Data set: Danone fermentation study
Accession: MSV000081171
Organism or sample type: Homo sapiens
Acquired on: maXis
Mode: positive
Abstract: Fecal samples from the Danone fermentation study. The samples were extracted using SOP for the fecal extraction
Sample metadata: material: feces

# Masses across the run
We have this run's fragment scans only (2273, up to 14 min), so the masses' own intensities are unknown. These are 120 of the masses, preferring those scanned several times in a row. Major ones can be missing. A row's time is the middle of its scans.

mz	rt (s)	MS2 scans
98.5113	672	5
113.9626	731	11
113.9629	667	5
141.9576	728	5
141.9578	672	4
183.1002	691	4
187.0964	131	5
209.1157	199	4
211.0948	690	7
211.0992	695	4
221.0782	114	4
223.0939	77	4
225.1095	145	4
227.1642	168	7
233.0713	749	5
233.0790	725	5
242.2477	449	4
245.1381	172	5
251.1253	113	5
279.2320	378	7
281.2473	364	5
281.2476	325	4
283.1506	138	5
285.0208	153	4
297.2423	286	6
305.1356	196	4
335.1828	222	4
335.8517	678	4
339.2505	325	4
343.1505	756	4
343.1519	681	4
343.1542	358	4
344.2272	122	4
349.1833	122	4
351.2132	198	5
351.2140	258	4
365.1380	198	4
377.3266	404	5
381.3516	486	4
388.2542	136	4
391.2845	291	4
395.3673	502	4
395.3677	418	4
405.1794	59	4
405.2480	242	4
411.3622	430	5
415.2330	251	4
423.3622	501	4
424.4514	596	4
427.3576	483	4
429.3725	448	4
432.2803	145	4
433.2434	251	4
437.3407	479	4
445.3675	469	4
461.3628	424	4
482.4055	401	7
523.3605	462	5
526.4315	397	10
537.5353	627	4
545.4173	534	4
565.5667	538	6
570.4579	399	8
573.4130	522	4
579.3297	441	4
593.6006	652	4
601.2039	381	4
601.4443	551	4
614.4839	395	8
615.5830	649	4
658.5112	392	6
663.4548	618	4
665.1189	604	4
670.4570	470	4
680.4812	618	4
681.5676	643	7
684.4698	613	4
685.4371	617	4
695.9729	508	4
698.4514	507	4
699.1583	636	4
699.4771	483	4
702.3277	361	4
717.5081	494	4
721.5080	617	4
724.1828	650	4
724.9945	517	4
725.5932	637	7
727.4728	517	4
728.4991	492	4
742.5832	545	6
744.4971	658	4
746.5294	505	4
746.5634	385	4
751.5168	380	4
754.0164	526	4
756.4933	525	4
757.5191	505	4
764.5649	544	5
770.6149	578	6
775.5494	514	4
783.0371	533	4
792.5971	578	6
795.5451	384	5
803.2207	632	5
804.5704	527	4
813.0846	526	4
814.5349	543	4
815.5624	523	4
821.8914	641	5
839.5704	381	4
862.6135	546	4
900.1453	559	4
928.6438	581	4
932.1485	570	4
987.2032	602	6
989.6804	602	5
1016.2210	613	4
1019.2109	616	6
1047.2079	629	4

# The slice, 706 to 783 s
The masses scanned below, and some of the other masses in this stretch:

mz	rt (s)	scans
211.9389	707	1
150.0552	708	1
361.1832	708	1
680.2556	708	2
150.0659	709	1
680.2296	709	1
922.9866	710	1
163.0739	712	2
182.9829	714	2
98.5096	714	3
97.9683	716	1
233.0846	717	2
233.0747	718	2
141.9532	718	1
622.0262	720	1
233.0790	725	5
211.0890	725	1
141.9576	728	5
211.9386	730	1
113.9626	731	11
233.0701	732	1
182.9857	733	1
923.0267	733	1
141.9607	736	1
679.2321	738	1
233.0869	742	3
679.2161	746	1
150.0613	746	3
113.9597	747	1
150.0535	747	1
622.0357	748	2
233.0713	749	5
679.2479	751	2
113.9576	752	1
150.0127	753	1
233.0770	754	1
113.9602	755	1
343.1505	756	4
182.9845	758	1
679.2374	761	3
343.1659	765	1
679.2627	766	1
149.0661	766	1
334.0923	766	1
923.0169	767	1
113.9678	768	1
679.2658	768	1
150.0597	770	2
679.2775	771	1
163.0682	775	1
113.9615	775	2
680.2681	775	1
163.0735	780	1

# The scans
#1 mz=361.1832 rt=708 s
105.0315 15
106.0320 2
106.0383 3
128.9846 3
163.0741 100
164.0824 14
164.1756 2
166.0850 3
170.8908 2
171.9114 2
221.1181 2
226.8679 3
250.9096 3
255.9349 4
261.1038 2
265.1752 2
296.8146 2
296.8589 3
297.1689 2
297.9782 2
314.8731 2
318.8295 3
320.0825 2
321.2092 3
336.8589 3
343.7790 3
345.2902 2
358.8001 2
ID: [M+NH4]+ of C20H22O5; a weak lead is Di(propylene glycol) dibenzoate, CC(COCC(C)OC(=O)c1ccccc1)OC(=O)c1ccccc1 or something close to it. What was isolated is the M+1 isotope of that ion.

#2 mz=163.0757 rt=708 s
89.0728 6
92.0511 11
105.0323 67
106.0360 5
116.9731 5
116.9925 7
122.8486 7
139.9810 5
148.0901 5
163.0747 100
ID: Ion formula C10H11O2+; adduct and structure open. This scan alone may not settle the call.

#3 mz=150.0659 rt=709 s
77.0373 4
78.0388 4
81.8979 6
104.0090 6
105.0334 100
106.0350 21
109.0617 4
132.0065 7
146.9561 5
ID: Ion formula C7H8N3O+; adduct and structure open. This scan alone may not settle the call.

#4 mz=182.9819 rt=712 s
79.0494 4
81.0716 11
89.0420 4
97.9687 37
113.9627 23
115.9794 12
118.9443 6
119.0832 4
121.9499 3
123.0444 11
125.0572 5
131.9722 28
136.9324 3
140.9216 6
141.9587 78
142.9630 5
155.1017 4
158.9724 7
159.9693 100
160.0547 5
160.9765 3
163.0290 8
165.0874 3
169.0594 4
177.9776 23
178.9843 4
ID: Reads as inorganic or metal-containing ion.

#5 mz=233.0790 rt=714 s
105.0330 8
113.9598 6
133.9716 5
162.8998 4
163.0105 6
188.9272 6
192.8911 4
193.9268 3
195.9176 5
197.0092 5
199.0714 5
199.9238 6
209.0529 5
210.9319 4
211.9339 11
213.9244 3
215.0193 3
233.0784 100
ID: Ion formula probably C11H14NaO4+. This scan alone may not settle the call.

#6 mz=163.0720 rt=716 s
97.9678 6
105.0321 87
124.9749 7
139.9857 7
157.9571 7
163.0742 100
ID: Ion formula probably C8H12NaO2+. This scan alone may not settle the call.

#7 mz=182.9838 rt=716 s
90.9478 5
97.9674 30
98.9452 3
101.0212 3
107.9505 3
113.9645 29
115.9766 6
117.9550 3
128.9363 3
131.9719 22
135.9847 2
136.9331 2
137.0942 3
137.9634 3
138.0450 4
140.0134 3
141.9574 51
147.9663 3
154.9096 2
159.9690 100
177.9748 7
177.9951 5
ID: Reads as inorganic or metal-containing ion.

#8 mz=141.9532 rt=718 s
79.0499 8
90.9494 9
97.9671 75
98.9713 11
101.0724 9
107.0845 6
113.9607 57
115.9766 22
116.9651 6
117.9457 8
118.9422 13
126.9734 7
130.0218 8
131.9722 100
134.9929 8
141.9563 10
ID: Reads as inorganic or metal-containing ion.

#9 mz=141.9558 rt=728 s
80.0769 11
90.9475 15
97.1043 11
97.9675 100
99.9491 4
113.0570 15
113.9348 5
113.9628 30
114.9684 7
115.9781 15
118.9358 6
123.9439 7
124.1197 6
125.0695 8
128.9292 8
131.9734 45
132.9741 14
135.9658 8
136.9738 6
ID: Reads as inorganic or metal-containing ion.

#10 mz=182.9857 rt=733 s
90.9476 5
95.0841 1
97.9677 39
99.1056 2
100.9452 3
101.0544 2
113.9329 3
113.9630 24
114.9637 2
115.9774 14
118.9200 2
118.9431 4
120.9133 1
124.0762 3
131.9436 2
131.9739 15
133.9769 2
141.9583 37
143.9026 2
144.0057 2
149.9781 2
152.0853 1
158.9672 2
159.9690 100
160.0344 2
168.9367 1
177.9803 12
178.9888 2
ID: Reads as inorganic or metal-containing ion.

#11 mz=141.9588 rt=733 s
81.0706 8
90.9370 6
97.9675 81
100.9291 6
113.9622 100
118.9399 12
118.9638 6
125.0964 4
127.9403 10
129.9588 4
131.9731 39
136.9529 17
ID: Reads as inorganic or metal-containing ion.

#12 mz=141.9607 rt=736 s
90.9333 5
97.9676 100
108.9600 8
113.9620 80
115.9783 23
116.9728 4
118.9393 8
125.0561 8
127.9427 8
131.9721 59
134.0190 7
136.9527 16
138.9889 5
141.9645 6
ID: Reads as inorganic or metal-containing ion.

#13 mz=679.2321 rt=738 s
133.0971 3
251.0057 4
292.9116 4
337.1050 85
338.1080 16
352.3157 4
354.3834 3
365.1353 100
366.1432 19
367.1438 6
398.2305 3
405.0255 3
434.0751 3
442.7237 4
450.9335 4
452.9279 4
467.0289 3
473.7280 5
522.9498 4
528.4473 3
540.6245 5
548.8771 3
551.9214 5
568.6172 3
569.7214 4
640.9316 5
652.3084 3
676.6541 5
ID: Ranked ion formulas (unconfirmed): C35H39N2O10S+, score 0.10.

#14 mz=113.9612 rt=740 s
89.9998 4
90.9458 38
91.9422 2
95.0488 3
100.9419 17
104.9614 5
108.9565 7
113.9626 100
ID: Reads as inorganic or metal-containing ion.

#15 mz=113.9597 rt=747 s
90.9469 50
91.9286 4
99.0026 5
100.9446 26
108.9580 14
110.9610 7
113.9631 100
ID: Reads as inorganic or metal-containing ion.

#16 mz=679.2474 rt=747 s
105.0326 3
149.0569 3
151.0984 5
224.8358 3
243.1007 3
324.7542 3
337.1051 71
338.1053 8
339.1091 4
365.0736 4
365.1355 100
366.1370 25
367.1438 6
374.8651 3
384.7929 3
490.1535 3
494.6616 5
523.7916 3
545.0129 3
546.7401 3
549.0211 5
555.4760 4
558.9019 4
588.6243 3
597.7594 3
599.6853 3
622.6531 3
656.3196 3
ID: Ion C35H35N8O5S+, likely [M+H]+ of C35H34N8O5S; structure open. This scan alone may not settle the call.
Candidates for C35H34N8O5S [M+H]+, with the chance of each:
  [C-]#[N+]C(=Cc1cc2c(s1)-c1ccc(N(C)CCOC(=O)NCc3ccc(COc4nc(N)nc5nc[nH]c45)cc3)cc1C2(C)C)C(=O)OC, p=21%
  COC(=O)C(C#N)=Cc1cc2c(s1)-c1ccc(N(C)CCOC(=O)NCc3ccc(COc4nc(N)nc5nc[nH]c45)cc3)cc1C2(C)C, p=9%
  not listed, p=70%
Fragment ions:
  151.0984: C7H11N4+

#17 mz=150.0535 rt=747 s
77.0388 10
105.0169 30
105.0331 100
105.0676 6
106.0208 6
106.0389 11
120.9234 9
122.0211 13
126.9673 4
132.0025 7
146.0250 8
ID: Mass differences fit C2H4 to 122.0211, CH3NO to 105.0331. Low-mass fragments fit 77.0388 C6H5+.

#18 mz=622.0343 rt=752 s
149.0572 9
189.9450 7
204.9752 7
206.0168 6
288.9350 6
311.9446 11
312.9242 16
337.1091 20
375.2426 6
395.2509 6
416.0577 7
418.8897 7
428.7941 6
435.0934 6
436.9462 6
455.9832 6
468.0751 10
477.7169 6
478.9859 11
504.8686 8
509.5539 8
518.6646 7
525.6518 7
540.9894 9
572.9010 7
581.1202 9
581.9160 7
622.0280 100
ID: Reads as inorganic or metal-containing ion.

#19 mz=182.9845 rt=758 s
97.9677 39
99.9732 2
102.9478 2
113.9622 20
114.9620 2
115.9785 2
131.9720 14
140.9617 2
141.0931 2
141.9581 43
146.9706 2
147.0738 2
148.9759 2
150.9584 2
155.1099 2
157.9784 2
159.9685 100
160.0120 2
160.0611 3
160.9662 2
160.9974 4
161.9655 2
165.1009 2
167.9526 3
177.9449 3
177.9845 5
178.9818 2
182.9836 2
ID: Reads as inorganic or metal-containing ion.

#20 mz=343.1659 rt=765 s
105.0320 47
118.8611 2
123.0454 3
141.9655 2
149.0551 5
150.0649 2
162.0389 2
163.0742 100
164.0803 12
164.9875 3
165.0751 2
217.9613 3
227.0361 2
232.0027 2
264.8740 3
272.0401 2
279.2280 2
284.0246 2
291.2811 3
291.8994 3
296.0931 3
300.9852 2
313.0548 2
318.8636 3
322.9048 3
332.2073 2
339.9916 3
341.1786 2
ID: Ion C19H23N2O4+, likely [M+H]+ of C19H22N2O4; structure open. This scan alone may not settle the call.
Fragment ions:
  163.0742: C10H11O2+
  149.0551: C4H9N2O4+

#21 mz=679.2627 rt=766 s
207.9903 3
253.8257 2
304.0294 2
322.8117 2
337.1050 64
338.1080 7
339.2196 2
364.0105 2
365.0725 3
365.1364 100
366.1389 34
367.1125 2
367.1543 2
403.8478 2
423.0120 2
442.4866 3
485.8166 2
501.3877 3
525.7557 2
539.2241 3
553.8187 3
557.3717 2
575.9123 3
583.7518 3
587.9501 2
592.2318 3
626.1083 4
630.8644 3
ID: Ranked ion formulas (unconfirmed): C33H43O15+, score 0.12.

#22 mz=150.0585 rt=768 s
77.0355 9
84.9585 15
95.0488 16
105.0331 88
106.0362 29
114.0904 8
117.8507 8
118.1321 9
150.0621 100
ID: Ion formula probably C5H12NO2S+. The call may need more than this one scan.

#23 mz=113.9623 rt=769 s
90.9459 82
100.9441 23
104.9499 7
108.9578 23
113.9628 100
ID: Reads as inorganic or metal-containing ion. This scan alone may not settle the call.

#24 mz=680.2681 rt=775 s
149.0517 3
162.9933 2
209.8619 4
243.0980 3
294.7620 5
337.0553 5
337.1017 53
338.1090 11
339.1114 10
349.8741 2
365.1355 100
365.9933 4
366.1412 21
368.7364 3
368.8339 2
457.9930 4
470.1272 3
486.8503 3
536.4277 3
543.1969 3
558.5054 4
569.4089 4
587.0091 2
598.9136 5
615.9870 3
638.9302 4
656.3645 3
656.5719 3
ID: Ranked ion formulas (unconfirmed): C29H47NO15P+, score 0.20.

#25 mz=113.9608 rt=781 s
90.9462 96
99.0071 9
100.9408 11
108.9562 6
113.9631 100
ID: Reads as inorganic or metal-containing ion.

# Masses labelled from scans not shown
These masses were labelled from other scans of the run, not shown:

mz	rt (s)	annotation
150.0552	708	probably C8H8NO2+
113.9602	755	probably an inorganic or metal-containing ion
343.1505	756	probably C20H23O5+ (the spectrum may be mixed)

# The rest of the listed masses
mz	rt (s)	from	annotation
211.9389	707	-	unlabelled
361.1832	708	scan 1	perhaps an isotope peak of C20H26NO5+
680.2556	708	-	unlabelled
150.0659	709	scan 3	probably C7H8N3O+
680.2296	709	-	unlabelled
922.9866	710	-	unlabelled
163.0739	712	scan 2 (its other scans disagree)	probably C10H11O2+
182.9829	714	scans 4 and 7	probably an inorganic or metal-containing ion
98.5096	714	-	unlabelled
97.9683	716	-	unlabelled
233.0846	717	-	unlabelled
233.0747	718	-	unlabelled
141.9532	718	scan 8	probably an inorganic or metal-containing ion
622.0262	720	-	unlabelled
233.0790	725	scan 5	tentatively C11H14NaO4+
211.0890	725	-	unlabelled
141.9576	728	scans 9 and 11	probably an inorganic or metal-containing ion
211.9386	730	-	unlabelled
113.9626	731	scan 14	probably an inorganic or metal-containing ion
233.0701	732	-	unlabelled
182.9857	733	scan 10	probably an inorganic or metal-containing ion
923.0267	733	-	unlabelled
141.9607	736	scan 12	probably an inorganic or metal-containing ion
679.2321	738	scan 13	unlabelled
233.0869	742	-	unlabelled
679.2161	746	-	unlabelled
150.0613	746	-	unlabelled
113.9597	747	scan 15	probably an inorganic or metal-containing ion
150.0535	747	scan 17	unlabelled
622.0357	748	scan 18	probably an inorganic or metal-containing ion
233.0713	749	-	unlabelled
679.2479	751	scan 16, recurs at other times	probably C35H34N8O5S [M+H]+ (perhaps background, or a peak's tail)
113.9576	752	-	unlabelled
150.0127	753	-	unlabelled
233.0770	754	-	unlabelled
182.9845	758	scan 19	probably an inorganic or metal-containing ion
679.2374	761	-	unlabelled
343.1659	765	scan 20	probably C19H22N2O4 [M+H]+
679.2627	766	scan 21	unlabelled
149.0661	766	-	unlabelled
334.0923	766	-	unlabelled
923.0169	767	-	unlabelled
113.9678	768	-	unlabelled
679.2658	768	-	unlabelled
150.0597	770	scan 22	tentatively C5H12NO2S+
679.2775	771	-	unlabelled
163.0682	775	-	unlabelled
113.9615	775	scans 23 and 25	probably an inorganic or metal-containing ion
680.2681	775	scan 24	unlabelled
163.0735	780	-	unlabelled